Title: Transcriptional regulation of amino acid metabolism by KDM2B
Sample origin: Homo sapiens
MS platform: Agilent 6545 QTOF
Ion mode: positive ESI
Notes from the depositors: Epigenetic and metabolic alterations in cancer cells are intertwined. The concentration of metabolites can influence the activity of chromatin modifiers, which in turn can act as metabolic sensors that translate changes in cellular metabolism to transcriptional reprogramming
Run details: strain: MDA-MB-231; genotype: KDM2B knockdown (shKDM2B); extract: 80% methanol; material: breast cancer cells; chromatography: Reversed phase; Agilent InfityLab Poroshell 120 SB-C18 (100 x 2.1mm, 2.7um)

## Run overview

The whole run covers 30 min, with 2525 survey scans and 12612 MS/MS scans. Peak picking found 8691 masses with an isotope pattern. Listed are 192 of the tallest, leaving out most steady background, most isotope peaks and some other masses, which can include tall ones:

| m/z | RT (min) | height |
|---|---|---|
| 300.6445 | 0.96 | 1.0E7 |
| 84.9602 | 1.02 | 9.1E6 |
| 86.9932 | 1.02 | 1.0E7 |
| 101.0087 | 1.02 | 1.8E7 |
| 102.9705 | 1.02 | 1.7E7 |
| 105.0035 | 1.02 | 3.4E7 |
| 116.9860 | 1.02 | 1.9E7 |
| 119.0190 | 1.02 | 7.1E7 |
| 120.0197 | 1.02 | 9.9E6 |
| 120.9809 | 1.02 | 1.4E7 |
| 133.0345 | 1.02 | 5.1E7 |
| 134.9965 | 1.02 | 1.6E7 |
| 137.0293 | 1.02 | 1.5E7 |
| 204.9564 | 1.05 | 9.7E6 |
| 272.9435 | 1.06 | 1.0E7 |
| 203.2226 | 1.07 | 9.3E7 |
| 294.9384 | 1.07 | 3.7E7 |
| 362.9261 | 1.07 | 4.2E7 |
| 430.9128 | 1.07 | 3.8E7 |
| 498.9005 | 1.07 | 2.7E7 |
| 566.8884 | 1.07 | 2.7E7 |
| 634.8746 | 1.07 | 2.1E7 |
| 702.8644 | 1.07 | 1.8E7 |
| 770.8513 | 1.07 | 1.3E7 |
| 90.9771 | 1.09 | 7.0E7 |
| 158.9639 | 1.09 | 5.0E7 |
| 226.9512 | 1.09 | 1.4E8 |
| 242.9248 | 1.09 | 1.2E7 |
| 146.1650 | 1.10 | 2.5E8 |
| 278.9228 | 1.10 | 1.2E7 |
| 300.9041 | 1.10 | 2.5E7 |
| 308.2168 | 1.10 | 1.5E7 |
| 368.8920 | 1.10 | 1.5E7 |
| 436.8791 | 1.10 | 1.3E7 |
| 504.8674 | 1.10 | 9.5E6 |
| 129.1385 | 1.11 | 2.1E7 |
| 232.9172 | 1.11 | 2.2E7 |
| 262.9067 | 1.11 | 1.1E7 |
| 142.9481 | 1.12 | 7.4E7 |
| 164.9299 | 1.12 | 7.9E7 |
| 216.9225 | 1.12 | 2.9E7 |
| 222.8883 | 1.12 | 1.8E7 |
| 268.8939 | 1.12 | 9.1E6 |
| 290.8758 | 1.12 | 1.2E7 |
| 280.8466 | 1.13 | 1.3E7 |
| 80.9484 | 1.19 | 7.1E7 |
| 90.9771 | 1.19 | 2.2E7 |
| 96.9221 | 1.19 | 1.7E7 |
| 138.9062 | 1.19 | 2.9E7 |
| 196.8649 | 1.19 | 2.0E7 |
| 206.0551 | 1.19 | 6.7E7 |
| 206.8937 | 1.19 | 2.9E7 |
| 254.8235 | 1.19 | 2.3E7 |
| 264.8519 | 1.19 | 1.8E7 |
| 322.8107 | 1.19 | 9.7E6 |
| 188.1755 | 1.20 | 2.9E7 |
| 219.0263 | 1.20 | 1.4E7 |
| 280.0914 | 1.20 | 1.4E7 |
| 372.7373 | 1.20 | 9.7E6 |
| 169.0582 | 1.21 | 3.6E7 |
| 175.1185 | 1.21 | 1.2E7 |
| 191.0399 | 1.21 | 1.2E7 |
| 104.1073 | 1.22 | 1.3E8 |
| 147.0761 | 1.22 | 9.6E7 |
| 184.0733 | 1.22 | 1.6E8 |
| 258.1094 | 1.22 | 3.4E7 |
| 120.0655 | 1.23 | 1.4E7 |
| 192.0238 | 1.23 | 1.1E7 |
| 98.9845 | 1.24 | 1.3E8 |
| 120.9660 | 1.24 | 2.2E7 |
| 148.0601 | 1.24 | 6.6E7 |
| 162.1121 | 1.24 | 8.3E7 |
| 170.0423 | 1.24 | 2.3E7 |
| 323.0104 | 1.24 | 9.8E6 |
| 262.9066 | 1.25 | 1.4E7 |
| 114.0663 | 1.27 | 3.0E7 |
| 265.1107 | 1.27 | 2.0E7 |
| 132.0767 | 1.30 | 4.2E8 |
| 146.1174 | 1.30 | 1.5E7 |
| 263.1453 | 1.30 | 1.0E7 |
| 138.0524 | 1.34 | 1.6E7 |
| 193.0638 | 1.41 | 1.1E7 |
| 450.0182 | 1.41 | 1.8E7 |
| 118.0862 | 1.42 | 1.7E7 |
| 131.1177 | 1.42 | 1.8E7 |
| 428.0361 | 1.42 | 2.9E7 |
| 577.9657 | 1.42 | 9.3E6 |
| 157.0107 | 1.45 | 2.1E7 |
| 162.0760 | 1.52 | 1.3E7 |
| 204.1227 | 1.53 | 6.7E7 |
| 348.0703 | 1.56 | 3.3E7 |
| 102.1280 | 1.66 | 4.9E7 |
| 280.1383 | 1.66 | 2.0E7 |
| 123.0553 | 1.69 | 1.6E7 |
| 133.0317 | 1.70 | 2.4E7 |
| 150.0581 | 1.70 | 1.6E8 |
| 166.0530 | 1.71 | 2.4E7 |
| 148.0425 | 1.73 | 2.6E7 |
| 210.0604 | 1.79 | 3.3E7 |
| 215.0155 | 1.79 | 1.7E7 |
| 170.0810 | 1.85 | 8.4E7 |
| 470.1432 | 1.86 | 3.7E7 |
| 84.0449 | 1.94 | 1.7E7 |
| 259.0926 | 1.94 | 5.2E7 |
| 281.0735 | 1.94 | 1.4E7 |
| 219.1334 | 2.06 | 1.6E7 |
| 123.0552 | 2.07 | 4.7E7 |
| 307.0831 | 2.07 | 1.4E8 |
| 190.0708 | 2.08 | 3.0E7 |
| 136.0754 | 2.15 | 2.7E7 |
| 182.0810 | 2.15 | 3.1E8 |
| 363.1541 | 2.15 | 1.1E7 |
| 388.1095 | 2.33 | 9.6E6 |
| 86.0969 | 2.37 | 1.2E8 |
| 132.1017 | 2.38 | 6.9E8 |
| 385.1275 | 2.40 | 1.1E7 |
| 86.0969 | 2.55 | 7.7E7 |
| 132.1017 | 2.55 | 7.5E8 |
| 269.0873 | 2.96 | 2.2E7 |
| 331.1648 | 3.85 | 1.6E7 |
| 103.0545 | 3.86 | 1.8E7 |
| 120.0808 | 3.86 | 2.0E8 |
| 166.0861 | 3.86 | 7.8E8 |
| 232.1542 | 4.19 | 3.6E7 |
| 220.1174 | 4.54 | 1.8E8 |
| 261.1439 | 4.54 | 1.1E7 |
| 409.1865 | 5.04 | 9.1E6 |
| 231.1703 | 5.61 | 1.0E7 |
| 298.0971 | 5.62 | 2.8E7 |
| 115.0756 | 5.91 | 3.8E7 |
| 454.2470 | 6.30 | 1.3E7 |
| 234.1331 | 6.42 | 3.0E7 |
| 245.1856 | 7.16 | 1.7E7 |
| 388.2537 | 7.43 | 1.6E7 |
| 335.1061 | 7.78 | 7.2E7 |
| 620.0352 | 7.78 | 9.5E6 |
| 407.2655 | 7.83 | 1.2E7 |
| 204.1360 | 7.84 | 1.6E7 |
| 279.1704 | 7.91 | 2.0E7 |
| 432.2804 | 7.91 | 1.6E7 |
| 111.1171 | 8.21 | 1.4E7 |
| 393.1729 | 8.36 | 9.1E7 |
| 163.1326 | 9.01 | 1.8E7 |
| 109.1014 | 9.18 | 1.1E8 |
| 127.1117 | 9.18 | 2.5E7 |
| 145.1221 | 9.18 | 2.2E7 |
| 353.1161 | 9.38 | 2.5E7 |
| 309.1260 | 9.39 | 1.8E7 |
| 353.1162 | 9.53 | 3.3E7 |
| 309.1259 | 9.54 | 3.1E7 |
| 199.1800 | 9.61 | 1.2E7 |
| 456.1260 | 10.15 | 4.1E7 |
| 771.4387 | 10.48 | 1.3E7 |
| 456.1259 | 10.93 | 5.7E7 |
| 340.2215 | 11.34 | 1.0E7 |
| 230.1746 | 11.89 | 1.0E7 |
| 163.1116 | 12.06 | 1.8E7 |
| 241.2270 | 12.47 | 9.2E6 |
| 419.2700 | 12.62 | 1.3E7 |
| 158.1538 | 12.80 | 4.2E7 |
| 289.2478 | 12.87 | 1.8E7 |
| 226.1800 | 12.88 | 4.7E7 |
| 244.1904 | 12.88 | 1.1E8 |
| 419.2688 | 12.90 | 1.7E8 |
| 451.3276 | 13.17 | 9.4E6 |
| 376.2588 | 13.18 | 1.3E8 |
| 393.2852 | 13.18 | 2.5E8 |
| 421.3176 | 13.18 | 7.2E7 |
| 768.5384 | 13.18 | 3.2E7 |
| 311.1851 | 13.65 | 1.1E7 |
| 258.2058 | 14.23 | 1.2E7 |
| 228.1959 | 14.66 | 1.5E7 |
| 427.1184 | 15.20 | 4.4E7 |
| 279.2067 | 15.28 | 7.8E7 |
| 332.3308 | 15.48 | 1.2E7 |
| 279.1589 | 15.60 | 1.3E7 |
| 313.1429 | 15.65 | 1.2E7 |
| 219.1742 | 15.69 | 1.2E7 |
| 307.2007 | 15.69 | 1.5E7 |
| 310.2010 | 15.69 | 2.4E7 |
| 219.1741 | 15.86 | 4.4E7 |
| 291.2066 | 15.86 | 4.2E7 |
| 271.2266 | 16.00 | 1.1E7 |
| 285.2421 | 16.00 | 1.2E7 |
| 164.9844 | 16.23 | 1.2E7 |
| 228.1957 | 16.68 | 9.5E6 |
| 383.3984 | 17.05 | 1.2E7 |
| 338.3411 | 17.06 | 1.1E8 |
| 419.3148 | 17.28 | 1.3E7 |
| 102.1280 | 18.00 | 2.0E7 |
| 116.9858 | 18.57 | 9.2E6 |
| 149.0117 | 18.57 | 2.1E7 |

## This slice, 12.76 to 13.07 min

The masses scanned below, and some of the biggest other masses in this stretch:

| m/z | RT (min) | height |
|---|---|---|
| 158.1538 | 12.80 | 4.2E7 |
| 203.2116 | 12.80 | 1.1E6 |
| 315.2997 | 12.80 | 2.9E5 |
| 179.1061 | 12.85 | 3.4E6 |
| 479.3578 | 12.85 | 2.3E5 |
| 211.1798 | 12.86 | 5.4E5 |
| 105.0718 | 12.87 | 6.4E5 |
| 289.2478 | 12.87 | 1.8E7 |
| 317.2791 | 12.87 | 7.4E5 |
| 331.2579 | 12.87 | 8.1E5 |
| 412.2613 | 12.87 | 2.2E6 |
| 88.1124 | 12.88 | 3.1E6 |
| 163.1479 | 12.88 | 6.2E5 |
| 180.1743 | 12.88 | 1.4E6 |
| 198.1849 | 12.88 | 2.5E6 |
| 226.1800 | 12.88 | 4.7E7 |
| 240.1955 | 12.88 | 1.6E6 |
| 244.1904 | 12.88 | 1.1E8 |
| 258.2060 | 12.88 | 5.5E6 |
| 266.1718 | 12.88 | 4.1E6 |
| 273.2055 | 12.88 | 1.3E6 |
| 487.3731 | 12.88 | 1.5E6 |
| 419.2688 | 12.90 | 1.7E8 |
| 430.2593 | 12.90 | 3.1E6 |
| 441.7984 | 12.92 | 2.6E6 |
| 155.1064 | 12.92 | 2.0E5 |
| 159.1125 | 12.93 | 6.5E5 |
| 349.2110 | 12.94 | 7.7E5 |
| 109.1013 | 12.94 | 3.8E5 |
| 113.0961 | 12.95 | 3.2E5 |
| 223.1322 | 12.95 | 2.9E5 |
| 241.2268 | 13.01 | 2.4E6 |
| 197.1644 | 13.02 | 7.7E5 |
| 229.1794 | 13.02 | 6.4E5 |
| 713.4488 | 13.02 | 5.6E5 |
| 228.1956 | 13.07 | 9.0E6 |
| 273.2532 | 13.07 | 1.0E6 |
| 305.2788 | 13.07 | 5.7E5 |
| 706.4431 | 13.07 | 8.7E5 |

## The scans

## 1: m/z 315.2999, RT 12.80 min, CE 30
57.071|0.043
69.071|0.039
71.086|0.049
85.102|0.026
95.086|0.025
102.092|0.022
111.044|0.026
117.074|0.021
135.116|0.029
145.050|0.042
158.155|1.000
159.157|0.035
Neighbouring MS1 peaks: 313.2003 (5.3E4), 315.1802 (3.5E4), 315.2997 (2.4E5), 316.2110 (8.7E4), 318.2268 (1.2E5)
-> Composition C18H39N2O2+; not identified further. (p = 0.98).
Peak assignments:
  158.155 C9H20NO+ (C9H19NO lost)
  71.086 C5H11+
  57.071 C4H9+

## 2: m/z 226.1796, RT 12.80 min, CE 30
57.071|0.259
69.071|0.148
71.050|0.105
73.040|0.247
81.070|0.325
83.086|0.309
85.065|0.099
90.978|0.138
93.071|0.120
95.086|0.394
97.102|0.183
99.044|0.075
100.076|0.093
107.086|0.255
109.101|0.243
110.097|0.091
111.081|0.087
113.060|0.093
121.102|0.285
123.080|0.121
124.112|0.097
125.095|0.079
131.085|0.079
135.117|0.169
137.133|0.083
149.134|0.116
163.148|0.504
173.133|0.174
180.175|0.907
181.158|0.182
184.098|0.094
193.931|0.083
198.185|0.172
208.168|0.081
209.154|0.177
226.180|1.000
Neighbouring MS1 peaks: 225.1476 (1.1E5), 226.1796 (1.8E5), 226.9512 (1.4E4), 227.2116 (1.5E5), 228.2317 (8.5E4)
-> Composition C13H24NO2+; not identified further. (p = 1.00).
Peak assignments:
  226.180 C13H24NO2+ (precursor)
  209.154 C13H21O2+ (NH3 lost)
  180.175 C12H22N+ (CH2O2 lost)
  173.133 C13H17+ (2 H2O + NH3 lost)
  163.148 C12H19+ (CH5NO2 lost)
  149.134 C11H17+ (C2H7NO2 lost)
  137.133 C10H17+ (C3H7NO2 lost)
  135.117 C10H15+ (C3H9NO2 lost)
  131.085 C10H11+
  124.112 C8H14N+ (C5H10O2 lost)
  123.080 C8H11O+ (C5H13NO lost)
  121.102 C9H13+ (C4H11NO2 lost)
  113.060 C6H9O2+ (C7H15N lost)
  111.081 C7H11O+ (C6H13NO lost)
  110.097 C7H12N+ (C6H12O2 lost)
  109.101 C8H13+ (C5H11NO2 lost)
  107.086 C8H11+ (C5H13NO2 lost)
  100.076 C5H10NO+ (C8H14O lost)
  99.044 C5H7O2+ (C8H17N lost)
  97.102 C7H13+ (C6H11NO2 lost)
  95.086 C7H11+ (C6H13NO2 lost)
  93.071 C7H9+ (C6H15NO2 lost)
  85.065 C5H9O+ (C8H15NO lost)
  83.086 C6H11+ (C7H13NO2 lost)
  81.070 C6H9+ (C7H15NO2 lost)
  71.050 C4H7O+ (C9H17NO lost)
  69.071 C5H9+ (C8H15NO2 lost)
  57.071 C4H9+ (C9H15NO2 lost)
Ranked candidates:
  13-amino-13-oxotridecanoic acid, NC(=O)CCCCCCCCCCCC(=O)O as [M+H-H2O]+ (in silico) 9%
  azacyclotetradecane-2,14-dione, O=C1CCCCCCCCCCCC(=O)N1 as [M+H]+ 3%
  12-(methylamino)-12-oxododecanoic acid, CNC(=O)CCCCCCCCCCC(=O)O as [M+H-H2O]+ 3%
  none of these 85%

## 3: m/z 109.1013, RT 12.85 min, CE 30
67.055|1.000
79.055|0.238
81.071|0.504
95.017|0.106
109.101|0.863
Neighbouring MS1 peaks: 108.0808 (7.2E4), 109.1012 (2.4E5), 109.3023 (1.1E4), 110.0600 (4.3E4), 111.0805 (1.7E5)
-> Composition C8H13+; not identified further. (p = 1.00).
Peak assignments:
  109.101 C8H13+ (precursor)
  81.071 C6H9+ (C2H4 lost)
  79.055 C6H7+ (C2H6 lost)
  67.055 C5H7+ (C3H6 lost)

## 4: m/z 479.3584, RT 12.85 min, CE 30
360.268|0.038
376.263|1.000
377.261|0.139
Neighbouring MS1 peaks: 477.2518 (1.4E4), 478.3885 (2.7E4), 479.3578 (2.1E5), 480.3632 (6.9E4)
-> Ranked ion formulas (unconfirmed): C26H47N4O4+ 0.21.

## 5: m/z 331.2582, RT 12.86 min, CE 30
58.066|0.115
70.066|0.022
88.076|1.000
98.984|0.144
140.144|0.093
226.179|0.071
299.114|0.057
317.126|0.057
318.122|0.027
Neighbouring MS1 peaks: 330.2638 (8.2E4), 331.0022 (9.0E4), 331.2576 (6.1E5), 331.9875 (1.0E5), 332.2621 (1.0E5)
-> Ranked ion formulas (unconfirmed): C17H35N2O4+ 0.60. The first would be C17H34N2O4 as [M+H]+. If C17H35N2O4+: peaks explained: 140.144 C9H18N+, 88.076 C4H10NO+, 58.066 C3H8N+.

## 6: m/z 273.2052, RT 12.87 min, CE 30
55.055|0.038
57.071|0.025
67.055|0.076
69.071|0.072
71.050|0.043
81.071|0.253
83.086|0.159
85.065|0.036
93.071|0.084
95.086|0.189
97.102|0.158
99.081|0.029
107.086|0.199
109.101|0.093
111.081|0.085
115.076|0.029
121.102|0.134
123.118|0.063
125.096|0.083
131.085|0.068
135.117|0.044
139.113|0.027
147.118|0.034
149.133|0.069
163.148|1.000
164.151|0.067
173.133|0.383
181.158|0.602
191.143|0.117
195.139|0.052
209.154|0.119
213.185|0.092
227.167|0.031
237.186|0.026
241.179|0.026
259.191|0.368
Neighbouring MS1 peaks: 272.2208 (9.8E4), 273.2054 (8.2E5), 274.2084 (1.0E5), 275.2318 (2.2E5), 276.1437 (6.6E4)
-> Ion C15H29O4+, likely [M+H]+ of C15H28O4; structure open. (p = 0.98). Likely class: Fatty Acyls.
Peak assignments:
  259.191 C14H27O4+ (CH2 lost)
  213.185 C13H25O2+ (C2H4O2 lost)
  209.154 C13H21O2+
  195.139 C12H19O2+
  173.133 C13H17+
  163.148 C12H19+
  149.133 C11H17+
  135.117 C10H15+
  131.085 C10H11+
  125.096 C8H13O+ (C7H16O3 lost)
  123.118 C9H15+ (C6H14O4 lost)
  121.102 C9H13+
  111.081 C7H11O+ (C8H18O3 lost)
  109.101 C8H13+ (C7H16O4 lost)
  107.086 C8H11+
  97.102 C7H13+ (C8H16O4 lost)
  95.086 C7H11+ (C8H18O4 lost)
  93.071 C7H9+
  83.086 C6H11+ (C9H18O4 lost)
  81.071 C6H9+ (C9H20O4 lost)
  71.050 C4H7O+
  69.071 C5H9+
  67.055 C5H7+
Ranked candidates for C15H28O4 [M+H]+:
  Dimethyl brassylate, COC(=O)CCCCCCCCCCCC(=O)OC 15%
  none of these 85%

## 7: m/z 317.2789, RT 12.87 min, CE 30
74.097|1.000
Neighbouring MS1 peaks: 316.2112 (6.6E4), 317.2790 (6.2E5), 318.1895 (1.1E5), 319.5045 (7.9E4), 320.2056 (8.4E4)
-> Ion formula probably C17H37N2O3+. (p = 0.65).
Peak assignments:
  74.097 C4H12N+

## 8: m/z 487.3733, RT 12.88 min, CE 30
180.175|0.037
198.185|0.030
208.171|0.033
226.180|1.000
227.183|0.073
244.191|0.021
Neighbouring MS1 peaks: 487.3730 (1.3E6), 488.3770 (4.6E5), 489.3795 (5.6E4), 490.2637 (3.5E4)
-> Ion formula probably C26H51N2O6+. Another ion of the same compound would help confirm this.

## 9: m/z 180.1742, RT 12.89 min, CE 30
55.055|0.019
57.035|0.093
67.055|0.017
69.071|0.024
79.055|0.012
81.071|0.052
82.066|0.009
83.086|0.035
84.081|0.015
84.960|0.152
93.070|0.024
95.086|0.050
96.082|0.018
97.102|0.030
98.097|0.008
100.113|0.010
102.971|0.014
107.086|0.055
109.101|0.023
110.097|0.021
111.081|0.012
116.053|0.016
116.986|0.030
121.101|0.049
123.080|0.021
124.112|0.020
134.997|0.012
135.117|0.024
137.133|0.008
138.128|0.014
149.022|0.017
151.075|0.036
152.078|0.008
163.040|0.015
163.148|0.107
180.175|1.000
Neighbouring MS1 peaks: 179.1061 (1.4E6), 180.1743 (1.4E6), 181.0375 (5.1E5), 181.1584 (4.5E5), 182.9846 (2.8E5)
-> Appears at about the same time as scan 2, which has this ion among its fragments, so it may be a piece formed before the scan. Going by this scan only: Composition C12H22N+; not identified further. Possibly formed in the source. (p = 1.00).
Peak assignments:
  180.175 C12H22N+ (precursor)
  163.148 C12H19+ (NH3 lost)
  138.128 C9H16N+ (C3H6 lost)
  137.133 C10H17+ (C2H5N lost)
  135.117 C10H15+ (C2H7N lost)
  124.112 C8H14N+ (C4H8 lost)
  121.101 C9H13+ (C3H9N lost)
  110.097 C7H12N+ (C5H10 lost)
  109.101 C8H13+ (C4H9N lost)
  107.086 C8H11+ (C4H11N lost)
  100.113 C6H14N+ (C6H8 lost)
  98.097 C6H12N+ (C6H10 lost)
  97.102 C7H13+ (C5H9N lost)
  96.082 C6H10N+ (C6H12 lost)
  95.086 C7H11+ (C5H11N lost)
  93.070 C7H9+ (C5H13N lost)
  84.081 C5H10N+ (C7H12 lost)
  83.086 C6H11+ (C6H11N lost)
  82.066 C5H8N+ (C7H14 lost)
  81.071 C6H9+ (C6H13N lost)
  79.055 C6H7+ (C6H15N lost)
  69.071 C5H9+ (C7H13N lost)
  67.055 C5H7+ (C7H15N lost)
  55.055 C4H7+ (C8H15N lost)

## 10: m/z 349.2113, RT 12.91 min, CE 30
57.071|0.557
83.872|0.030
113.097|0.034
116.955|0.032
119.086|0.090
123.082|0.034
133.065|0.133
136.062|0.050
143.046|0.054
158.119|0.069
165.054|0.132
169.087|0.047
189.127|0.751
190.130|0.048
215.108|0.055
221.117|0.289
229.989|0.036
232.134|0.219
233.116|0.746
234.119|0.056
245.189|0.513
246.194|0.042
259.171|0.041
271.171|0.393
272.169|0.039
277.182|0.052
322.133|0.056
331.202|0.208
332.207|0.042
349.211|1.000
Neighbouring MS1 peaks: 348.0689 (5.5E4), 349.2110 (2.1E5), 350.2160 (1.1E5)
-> Mass differences fit H2O to 331.202. Fragments with one fitting formula: 169.087 C9H13O3+, 143.046 C5H7N2O3+, 136.062 C5H6N5+, 119.086 C9H11+.

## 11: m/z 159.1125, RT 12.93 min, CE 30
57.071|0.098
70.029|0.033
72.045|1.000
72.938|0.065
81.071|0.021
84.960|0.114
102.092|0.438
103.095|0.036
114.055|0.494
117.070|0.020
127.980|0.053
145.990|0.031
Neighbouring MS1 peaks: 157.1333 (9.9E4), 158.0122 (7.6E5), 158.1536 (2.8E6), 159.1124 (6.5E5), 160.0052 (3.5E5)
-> [M+H]+ of C7H14N2O2; best candidate, uncertain: N,N-dimethylmorpholine-4-carboxamide, CN(C)C(=O)N1CCOCC1. (p = 0.54).
Peak assignments:
  114.055 C5H8NO2+ (C2H7N lost)
  102.092 C5H12NO+ (C2H3NO lost)
  72.045 C3H6NO+ (C4H9NO lost)
  57.071 C4H9+ (C3H6N2O2 lost)
Ranked candidates for C7H14N2O2 [M+H]+:
  N,N-dimethylmorpholine-4-carboxamide, CN(C)C(=O)N1CCOCC1 54%
  none of these 46%

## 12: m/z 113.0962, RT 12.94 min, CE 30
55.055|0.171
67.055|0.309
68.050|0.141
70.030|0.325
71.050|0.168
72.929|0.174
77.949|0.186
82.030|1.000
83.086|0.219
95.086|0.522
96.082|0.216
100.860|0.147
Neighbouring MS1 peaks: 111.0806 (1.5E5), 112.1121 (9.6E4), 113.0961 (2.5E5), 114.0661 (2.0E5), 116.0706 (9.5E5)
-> Ion C7H13O+, likely [M+H]+ of C7H12O; structure open.

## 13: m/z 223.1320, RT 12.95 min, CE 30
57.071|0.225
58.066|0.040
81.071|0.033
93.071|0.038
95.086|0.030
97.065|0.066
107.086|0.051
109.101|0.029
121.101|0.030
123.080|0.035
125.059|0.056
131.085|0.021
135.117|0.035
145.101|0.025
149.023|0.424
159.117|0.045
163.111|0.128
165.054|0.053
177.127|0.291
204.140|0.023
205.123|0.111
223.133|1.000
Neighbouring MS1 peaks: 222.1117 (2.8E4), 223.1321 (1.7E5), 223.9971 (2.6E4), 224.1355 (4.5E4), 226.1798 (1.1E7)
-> Ion C13H19O3+, likely [M+H]+ of C13H18O3; structure open.

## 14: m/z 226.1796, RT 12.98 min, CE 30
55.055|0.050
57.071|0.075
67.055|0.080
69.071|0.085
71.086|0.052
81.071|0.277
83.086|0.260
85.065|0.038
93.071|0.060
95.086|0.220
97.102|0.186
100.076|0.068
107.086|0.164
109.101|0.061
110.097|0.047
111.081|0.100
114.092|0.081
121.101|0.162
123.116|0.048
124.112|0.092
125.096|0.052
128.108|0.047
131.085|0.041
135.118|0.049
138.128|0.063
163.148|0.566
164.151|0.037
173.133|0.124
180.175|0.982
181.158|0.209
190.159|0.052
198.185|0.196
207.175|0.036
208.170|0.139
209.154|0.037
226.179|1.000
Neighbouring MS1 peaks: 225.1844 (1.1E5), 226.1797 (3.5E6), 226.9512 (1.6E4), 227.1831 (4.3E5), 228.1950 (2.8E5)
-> Mass differences fit H2O to 208.170, CH2O2 to 180.175. Fragments with one fitting formula: 163.148 C12H19+, 138.128 C9H16N+, 135.118 C10H15+, 125.096 C8H13O+, 124.112 C8H14N+, 114.092 C6H12NO+, 111.081 C7H11O+, 109.101 C8H13+, 107.086 C8H11+, 100.076 C5H10NO+, 97.102 C7H13+, 95.086 C7H11+, 93.071 C7H9+, 83.086 C6H11+, 81.071 C6H9+, 71.086 C5H11+, 69.071 C5H9+.

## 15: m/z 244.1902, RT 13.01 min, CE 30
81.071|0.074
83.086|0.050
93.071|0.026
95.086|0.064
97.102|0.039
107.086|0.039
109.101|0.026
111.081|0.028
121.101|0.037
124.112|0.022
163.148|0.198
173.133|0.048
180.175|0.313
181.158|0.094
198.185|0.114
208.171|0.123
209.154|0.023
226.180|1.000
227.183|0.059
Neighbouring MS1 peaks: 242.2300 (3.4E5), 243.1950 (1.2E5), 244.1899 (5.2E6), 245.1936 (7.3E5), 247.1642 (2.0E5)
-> Ion C13H26NO3+, likely [M+H]+ of C13H25NO3; structure open.

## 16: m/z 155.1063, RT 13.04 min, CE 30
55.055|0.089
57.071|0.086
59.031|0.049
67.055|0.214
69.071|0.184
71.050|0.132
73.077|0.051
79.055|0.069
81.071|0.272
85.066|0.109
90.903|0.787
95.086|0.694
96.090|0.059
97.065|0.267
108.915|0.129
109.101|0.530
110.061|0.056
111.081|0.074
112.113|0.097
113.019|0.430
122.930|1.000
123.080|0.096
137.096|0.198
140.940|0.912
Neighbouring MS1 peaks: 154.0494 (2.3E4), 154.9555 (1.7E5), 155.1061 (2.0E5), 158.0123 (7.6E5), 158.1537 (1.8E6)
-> Ion C9H15O2+, likely [M+H]+ of C9H14O2; structure open.

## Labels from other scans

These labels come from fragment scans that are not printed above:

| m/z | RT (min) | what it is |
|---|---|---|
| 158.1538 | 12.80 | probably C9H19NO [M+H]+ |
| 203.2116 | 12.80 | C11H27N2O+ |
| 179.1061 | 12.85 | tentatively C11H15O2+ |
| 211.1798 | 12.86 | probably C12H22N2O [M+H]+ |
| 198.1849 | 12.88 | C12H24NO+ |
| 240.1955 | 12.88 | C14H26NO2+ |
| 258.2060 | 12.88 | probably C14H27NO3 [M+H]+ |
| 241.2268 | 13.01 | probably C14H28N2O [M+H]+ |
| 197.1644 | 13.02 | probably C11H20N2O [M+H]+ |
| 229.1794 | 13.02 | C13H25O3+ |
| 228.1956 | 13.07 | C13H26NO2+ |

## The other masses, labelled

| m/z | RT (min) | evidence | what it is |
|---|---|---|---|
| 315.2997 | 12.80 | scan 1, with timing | probably [2M+H]+ of the molecule that gives 158.1538 (C9H19NO) |
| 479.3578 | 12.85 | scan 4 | unlabelled |
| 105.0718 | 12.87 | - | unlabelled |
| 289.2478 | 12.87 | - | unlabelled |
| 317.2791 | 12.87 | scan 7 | tentatively C17H37N2O3+ |
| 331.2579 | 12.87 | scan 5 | unlabelled |
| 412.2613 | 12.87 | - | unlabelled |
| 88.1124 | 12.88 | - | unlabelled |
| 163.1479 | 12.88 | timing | probably an in-source fragment of the molecule that gives 244.1904 (C13H25NO3) |
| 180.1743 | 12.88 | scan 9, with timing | C12H22N+, probably an in-source fragment of the molecule that gives 244.1904 (C13H25NO3) |
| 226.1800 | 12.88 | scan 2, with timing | probably [M+H-H2O]+ of the molecule that gives 244.1904 (C13H25NO3) |
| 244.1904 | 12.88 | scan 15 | probably C13H25NO3 [M+H]+ |
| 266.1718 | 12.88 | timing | probably [M+Na]+ of the molecule that gives 244.1904 (C13H25NO3) |
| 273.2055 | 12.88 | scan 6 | probably C15H28O4 [M+H]+ |
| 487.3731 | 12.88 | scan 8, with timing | probably [2M+H]+ of the molecule that gives 244.1904 (C13H25NO3) |
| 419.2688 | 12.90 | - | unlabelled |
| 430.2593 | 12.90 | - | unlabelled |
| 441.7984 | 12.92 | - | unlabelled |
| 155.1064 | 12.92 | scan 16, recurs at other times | probably C9H14O2 [M+H]+ (perhaps background, or a peak's tail) |
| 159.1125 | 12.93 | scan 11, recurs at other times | tentatively N,N-dimethylmorpholine-4-carboxamide, C7H14N2O2 [M+H]+ (perhaps background, or a peak's tail) |
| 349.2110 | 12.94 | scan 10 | unlabelled |
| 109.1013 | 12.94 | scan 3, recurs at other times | C8H13+ (perhaps background, or a peak's tail) |
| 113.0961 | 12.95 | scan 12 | probably C7H12O [M+H]+ |
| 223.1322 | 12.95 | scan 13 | probably C13H18O3 [M+H]+ |
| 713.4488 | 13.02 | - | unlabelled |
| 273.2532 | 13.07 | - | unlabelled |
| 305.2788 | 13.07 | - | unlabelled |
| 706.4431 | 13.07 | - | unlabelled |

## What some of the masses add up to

- At 12.80 min, 2 masses probably come from one molecule, C9H19NO: 158.1538 [M+H]+ and 315.2997 [2M+H]+.
- At 12.88 min, 6 masses probably come from one molecule, C13H25NO3: 244.1904 [M+H]+, 266.1718 [M+Na]+, 226.1800 [M+H-H2O]+, 487.3731 [2M+H]+, 163.1479 fragment and 180.1743 fragment.